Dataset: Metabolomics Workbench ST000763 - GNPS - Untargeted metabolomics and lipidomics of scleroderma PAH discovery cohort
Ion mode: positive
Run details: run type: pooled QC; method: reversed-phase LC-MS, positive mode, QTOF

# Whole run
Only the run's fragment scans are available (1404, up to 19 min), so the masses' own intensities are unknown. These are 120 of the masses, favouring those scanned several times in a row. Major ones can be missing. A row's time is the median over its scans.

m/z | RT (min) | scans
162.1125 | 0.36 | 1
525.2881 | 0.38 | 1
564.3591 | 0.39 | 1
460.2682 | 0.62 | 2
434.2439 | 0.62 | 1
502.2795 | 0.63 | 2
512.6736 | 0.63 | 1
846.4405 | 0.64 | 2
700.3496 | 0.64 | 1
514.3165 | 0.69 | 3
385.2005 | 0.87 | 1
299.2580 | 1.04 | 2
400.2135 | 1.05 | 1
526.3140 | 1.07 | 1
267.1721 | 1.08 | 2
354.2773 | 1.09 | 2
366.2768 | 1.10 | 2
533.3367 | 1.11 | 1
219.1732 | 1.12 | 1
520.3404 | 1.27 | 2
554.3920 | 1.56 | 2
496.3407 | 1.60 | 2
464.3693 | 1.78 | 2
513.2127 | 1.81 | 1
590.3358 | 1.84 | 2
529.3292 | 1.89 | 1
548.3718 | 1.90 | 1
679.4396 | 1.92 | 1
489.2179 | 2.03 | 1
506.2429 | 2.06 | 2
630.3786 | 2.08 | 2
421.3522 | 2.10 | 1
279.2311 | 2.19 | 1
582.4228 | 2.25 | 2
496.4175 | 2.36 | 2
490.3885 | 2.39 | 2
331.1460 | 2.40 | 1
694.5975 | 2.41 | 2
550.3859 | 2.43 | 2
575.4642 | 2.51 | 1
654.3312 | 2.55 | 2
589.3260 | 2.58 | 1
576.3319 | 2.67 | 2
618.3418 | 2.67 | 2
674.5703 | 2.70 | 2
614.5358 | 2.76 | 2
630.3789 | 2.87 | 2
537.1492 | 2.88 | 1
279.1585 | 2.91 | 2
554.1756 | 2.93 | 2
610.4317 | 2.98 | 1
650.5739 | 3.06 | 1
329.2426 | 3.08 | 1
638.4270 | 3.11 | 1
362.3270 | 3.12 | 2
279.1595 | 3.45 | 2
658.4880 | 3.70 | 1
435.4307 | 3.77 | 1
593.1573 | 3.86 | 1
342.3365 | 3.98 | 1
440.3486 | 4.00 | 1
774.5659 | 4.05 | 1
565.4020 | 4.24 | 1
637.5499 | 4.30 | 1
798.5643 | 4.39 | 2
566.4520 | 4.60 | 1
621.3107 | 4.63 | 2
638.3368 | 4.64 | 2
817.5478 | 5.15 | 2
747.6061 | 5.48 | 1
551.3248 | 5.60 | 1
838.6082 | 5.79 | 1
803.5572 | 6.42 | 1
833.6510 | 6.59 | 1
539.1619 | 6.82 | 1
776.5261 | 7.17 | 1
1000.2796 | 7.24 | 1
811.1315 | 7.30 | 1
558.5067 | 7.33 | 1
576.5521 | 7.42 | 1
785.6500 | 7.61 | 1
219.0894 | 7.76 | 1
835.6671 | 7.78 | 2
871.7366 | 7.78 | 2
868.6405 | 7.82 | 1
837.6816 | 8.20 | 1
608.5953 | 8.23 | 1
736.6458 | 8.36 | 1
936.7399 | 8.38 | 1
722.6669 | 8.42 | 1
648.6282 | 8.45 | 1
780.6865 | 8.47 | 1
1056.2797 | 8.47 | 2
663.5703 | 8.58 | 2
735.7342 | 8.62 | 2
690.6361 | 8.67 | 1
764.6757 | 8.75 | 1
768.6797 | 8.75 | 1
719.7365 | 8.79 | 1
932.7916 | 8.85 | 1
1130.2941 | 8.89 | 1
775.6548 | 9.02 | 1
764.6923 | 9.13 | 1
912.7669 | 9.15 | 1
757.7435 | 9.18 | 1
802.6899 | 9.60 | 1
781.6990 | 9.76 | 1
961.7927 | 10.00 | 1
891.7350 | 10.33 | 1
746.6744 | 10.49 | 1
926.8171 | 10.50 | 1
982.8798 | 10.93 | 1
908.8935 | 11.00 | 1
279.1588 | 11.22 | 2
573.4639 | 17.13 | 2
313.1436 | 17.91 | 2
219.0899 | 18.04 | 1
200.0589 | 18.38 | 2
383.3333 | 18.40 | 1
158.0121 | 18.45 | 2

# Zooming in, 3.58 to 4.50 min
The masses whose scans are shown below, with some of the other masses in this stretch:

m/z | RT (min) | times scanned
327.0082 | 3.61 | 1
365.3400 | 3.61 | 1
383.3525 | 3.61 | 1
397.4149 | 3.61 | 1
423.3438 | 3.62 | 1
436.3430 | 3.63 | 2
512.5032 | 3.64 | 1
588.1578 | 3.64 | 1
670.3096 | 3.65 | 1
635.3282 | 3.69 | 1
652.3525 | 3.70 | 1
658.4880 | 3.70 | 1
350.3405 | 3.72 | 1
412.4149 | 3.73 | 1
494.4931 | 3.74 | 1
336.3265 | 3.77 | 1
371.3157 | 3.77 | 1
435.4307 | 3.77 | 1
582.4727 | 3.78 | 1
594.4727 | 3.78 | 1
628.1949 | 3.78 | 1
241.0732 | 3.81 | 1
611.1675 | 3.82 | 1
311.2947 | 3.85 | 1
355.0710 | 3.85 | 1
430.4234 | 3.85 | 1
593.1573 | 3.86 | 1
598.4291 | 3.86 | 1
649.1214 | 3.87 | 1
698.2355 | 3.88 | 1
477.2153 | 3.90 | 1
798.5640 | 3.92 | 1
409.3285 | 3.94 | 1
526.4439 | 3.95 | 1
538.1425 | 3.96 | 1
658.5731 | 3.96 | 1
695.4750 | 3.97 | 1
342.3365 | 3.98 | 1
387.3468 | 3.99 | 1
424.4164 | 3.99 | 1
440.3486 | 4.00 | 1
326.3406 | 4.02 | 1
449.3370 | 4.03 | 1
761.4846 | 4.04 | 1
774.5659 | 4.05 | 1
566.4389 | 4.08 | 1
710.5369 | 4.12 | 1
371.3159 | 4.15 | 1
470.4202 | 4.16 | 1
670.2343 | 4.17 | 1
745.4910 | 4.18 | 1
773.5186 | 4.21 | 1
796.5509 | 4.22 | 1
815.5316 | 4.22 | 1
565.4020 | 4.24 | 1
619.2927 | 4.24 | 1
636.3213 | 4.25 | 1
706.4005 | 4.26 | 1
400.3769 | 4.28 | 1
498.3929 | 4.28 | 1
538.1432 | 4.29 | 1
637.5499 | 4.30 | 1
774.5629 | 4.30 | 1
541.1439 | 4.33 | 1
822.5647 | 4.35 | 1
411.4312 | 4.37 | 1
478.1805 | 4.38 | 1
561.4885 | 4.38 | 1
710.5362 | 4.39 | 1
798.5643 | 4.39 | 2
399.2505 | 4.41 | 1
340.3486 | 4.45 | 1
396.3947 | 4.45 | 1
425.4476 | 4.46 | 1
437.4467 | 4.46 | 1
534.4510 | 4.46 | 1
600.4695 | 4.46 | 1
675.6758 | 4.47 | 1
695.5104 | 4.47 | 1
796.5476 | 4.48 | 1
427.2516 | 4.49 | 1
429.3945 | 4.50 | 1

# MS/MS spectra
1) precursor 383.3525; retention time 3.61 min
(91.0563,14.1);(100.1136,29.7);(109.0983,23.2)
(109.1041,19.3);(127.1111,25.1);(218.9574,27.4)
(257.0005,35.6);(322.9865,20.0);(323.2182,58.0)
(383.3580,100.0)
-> Tentative composition C24H47O3+. This scan alone may not settle the call.

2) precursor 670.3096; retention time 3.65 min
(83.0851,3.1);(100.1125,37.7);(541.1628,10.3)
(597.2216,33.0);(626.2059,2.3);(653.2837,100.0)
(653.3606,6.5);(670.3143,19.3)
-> Mass differences fit NH3 to 653.2837. Low-mass fragments fit 100.1125 C6H14N+.

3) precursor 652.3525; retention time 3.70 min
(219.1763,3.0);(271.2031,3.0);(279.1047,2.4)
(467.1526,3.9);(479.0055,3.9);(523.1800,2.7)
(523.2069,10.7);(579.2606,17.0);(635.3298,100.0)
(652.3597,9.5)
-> Tentative composition C34H56NO7P2+. Confidence 0.57.
Peak formulas, by exact mass: 652.3597 = C34H56NO7P2+ (precursor) | 635.3298 = C34H53O7P2+

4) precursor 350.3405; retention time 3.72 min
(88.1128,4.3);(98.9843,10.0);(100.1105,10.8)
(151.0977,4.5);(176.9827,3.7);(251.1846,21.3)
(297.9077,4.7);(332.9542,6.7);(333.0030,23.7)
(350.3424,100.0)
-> Low-mass fragments fit 88.1128 C5H14N+.

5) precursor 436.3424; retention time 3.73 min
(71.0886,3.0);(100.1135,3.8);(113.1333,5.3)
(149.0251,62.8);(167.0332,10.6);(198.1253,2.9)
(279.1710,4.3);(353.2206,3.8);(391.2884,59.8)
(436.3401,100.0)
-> Tentative composition C26H46NO4+. The call may need more than this one scan.

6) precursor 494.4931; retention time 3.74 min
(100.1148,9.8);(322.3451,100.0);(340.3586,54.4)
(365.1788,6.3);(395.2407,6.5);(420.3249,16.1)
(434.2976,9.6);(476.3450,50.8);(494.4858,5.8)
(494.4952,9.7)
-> Tentative composition C32H64NO2+. This scan alone may not settle the call.

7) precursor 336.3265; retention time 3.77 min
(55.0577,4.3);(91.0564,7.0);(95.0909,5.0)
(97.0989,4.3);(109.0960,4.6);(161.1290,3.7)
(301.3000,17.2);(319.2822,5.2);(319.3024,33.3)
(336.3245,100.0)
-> Tentative composition C22H42NO+.

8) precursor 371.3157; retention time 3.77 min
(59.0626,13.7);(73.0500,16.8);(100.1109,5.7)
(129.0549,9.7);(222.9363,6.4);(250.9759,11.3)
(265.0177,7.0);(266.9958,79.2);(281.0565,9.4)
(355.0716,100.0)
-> Likely siloxane background ion. Confidence 0.95.

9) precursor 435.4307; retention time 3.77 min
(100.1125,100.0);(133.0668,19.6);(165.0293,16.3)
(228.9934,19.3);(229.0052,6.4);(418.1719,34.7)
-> Tentative composition C28H55N2O+. Confidence 0.50.
Peak formulas, by exact mass: 100.1125 = C6H14N+

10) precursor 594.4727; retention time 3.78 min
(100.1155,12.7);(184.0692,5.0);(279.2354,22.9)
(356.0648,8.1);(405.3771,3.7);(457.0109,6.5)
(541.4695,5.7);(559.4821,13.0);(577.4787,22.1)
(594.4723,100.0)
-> No confident match or formula.

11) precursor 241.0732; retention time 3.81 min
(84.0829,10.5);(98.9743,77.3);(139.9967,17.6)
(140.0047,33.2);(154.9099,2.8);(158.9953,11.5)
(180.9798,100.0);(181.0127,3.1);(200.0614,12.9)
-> Likely metal adduct ion. Confidence 0.86.

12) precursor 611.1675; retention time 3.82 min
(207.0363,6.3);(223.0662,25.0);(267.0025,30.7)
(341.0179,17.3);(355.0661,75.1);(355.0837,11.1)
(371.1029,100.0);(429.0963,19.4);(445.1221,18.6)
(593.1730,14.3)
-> Likely siloxane background ion. Confidence 0.95.

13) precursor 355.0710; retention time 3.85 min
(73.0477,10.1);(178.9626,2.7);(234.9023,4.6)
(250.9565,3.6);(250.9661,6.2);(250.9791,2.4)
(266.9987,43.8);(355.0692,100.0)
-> Likely siloxane background ion. Confidence 0.95.

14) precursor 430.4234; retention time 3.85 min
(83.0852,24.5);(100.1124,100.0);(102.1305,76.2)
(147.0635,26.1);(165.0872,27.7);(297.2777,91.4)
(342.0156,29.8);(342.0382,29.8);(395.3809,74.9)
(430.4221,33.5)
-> Tentative composition C26H56NO3+. This scan alone may not settle the call.

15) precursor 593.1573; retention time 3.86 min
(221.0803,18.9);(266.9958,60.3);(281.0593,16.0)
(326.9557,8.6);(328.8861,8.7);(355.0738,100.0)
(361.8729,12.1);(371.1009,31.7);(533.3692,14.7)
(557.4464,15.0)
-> Likely siloxane background ion. Confidence 0.95.

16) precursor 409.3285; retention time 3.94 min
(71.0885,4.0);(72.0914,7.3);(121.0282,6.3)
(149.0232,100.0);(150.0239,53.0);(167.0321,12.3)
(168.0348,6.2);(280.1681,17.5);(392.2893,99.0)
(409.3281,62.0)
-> Ion formula C23H46NaO4+; adduct and structure open. Another ion of the same compound would help confirm this.

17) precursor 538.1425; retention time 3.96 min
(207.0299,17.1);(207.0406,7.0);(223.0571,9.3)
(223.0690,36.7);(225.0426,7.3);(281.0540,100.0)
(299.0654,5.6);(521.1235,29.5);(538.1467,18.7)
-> Likely siloxane background ion. Confidence 0.95.

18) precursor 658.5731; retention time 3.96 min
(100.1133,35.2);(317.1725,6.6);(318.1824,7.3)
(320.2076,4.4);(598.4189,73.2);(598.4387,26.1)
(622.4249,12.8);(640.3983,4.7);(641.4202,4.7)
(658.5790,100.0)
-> Tentative composition C42H76NO4+. This scan alone may not settle the call.

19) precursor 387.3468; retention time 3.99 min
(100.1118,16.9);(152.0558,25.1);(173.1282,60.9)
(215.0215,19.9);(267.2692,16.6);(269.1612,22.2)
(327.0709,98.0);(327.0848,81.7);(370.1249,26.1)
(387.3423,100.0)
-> Low-mass fragments fit 100.1118 C6H14N+.

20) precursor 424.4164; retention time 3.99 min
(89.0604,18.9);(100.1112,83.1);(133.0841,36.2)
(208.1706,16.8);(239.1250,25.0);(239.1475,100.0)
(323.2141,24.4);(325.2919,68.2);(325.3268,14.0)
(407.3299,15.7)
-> Low-mass fragments fit 89.0604 C4H9O2+. Often a marker: 89.0604 (polyethylene glycol unit); isomers are possible.

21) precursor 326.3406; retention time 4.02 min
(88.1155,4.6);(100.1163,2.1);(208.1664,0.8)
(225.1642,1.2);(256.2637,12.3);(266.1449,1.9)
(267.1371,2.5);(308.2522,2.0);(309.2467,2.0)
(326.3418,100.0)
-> [M+H]+ of C21H43NO; a weak lead is amylamine-C16:0, CCCCCCCCCCCCCCCC(=O)NCCCCC or something close to it.

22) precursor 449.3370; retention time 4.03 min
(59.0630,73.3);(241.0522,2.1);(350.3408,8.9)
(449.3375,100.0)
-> Tentative composition C26H45N2O4+. Another ion of the same compound would help confirm this.

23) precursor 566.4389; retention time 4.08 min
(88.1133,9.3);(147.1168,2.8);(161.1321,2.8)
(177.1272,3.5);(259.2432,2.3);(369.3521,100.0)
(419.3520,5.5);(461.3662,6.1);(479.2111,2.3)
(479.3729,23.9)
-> [M+NH4]+ of C33H56O6; a weak lead is cholesteryl galactoside, CC(C)CCCC(C)C1CCC2C3CC=C4CC(OC5OC(CO)C(O)C(O)C5O)CCC4(C)C3CCC12C or something close to it. Confidence 0.62. Class: Steroids and steroid derivatives.
Peak formulas, by exact mass: 479.3729 = C29H51O5+ | 419.3520 = C27H47O3+ | 369.3521 = C27H45+

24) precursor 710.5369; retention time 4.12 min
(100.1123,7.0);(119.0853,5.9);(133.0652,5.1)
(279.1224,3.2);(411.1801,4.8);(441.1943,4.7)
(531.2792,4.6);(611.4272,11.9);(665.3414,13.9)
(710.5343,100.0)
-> Low-mass fragments fit 119.0853 C9H11+, 100.1123 C6H14N+.

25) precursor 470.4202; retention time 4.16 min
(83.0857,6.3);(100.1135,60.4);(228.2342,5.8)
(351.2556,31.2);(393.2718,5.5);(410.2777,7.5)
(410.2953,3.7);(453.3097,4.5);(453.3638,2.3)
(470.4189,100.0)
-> Ion formula C28H56NO4+; adduct and structure open. This scan alone may not settle the call.

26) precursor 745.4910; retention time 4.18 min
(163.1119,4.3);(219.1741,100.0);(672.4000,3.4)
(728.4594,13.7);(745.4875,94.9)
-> Tentatively CC(C)(C)c1cc(Cn2c(=O)n(Cc3cc(C(C)(C)C)c(O)c(C(C)(C)C)c3)c(=O)n(Cc3cc(C(C)(C)C)c(O)c(C(C)(C)C)c3)c2=O)ccc1O (C44H61N3O6, [M+NH4]+). Confidence 0.67.
Chance of each structure for C44H61N3O6 [M+NH4]+: CC(C)(C)c1cc(Cn2c(=O)n(Cc3cc(C(C)(C)C)c(O)c(C(C)(C)C)c3)c(=O)n(Cc3cc(C(C)(C)C)c(O)c(C(C)(C)C)c3)c2=O)ccc1O, p=0.67 | something else, p=0.33
Peak formulas, by exact mass: 745.4875 = C44H65N4O6+ (precursor) | 219.1741 = C15H23O+ | 163.1119 = C11H15O+

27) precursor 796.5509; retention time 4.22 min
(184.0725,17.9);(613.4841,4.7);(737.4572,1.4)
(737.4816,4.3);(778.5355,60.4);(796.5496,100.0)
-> Tentative composition C44H79NO9P+. Confidence 0.58.
Peak formulas, by exact mass: 796.5496 = C44H79NO9P+ (precursor) | 778.5355 = C44H77NO8P+

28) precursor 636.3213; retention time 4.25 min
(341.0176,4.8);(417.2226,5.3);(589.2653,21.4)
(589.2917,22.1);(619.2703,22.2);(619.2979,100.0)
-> Mass differences fit NH3 to 619.2979. Ranked ion formulas (unconfirmed): C37H45F3N3OS+ 0.11.

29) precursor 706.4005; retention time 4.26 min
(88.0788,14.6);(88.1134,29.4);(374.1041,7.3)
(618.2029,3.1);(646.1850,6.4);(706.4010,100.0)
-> Tentative composition C34H60NO14+.

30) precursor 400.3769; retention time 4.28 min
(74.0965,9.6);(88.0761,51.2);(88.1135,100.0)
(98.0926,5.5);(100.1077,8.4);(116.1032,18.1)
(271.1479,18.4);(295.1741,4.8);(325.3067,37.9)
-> Low-mass fragments fit 88.0761 C4H10NO+, 74.0965 C4H12N+.

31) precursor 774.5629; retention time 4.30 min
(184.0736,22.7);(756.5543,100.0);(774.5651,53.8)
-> Likely the lipid PC 34:2;O (C42H80NO9P, [M+H]+). Confidence 0.75.
Peak formulas, by exact mass: 774.5651 = C42H81NO9P+ (precursor) | 756.5543 = C42H79NO8P+ | 184.0736 = C5H15NO4P+

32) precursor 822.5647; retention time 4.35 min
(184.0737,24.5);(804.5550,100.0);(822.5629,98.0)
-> Likely the lipid PC 38:6;O (C46H80NO9P, [M+H]+). Confidence 0.83.
Peak formulas, by exact mass: 822.5629 = C46H81NO9P+ (precursor) | 804.5550 = C46H79NO8P+ | 184.0737 = C5H15NO4P+

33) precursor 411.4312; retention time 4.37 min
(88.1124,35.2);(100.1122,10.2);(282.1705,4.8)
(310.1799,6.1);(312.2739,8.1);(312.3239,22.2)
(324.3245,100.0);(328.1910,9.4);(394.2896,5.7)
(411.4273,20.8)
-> Tentative composition C26H55N2O+. This scan alone may not settle the call.

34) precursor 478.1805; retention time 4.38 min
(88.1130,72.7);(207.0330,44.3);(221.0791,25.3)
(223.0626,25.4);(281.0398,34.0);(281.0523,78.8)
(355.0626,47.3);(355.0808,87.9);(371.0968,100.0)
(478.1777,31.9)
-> Likely siloxane background ion. This scan alone may not settle the call. Confidence 0.92.

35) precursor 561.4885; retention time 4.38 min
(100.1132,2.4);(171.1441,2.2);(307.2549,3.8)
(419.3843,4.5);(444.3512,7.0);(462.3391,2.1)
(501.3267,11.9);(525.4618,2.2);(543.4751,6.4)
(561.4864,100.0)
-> Tentative composition C36H65O4+. Another ion of the same compound would help confirm this.

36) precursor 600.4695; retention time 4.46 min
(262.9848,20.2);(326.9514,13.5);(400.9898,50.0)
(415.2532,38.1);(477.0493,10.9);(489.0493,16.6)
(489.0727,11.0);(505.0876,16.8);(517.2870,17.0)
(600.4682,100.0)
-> Tentative composition C30H66NO10+.

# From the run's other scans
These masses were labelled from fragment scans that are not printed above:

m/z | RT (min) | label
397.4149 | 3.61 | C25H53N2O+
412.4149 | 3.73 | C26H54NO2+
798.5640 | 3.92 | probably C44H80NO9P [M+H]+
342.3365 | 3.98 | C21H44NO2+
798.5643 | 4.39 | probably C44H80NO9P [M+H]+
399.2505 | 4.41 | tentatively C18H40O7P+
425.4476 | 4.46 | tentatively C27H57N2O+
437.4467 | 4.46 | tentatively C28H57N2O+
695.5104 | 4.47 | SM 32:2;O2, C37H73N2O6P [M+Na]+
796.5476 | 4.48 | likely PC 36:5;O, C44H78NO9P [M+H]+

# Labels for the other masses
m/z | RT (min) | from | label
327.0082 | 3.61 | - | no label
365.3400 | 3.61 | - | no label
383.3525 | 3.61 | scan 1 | tentatively C24H47O3+
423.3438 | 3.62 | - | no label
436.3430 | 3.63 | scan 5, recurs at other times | tentatively C26H46NO4+ (perhaps background, or a peak's tail)
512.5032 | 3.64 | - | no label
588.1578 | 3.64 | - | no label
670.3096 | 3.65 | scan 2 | no label
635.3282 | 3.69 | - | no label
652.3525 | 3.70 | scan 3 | tentatively C34H56NO7P2+
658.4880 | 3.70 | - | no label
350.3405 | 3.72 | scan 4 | no label
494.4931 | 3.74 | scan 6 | tentatively C32H64NO2+
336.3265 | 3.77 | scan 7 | tentatively C22H42NO+
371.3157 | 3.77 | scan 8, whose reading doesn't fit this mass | no label
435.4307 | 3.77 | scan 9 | tentatively C28H55N2O+
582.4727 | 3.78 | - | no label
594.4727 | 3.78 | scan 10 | no label
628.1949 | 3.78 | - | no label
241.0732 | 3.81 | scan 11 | probably a metal adduct ion
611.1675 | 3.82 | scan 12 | probably a siloxane background ion
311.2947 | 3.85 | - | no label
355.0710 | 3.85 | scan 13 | probably a siloxane background ion
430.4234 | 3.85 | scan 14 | tentatively C26H56NO3+
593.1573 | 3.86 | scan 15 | probably a siloxane background ion
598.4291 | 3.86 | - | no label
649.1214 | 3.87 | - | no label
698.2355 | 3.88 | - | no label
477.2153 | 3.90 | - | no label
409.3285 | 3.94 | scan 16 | probably C23H46NaO4+
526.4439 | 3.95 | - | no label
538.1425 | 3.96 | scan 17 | probably a siloxane background ion
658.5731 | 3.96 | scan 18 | tentatively C42H76NO4+
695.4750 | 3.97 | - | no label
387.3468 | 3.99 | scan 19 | no label
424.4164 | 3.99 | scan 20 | no label
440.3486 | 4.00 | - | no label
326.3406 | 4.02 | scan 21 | tentatively amylamine-C16:0 or an isomer, C21H43NO [M+H]+, usually a lab contaminant
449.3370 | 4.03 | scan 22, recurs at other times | tentatively C26H45N2O4+ (perhaps background, or a peak's tail)
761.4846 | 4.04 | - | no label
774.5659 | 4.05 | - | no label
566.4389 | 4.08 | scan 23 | tentatively cholesteryl galactoside or an isomer, C33H56O6 [M+NH4]+
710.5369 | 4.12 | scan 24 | no label
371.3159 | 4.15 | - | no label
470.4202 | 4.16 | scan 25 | probably C28H56NO4+
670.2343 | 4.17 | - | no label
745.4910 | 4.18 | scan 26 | tentatively CC(C)(C)c1cc(Cn2c(=O)n(Cc3cc(C(C)(C)C)c(O)c(C(C)(C)C)c3)c(=O)n(Cc3cc(C(C)(C)C)c(O)c(C(C)(C)C)c3)c2=O)ccc1O, C44H61N3O6 [M+NH4]+, usually a lab contaminant
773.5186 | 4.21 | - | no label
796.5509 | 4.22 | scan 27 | tentatively C44H79NO9P+
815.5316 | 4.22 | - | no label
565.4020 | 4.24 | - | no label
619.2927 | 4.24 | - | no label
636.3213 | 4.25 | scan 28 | no label
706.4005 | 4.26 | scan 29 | tentatively C34H60NO14+
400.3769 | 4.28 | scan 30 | no label
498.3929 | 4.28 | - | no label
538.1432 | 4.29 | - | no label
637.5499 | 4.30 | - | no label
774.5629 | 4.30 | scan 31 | likely PC 34:2;O, C42H80NO9P [M+H]+
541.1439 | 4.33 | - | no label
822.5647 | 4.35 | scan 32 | likely PC 38:6;O, C46H80NO9P [M+H]+
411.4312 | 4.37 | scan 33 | tentatively C26H55N2O+
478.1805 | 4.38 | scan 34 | probably a siloxane background ion
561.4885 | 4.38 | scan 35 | tentatively C36H65O4+
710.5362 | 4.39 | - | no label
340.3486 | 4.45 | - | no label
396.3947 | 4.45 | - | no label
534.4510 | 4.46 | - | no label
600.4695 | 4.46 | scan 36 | tentatively C30H66NO10+
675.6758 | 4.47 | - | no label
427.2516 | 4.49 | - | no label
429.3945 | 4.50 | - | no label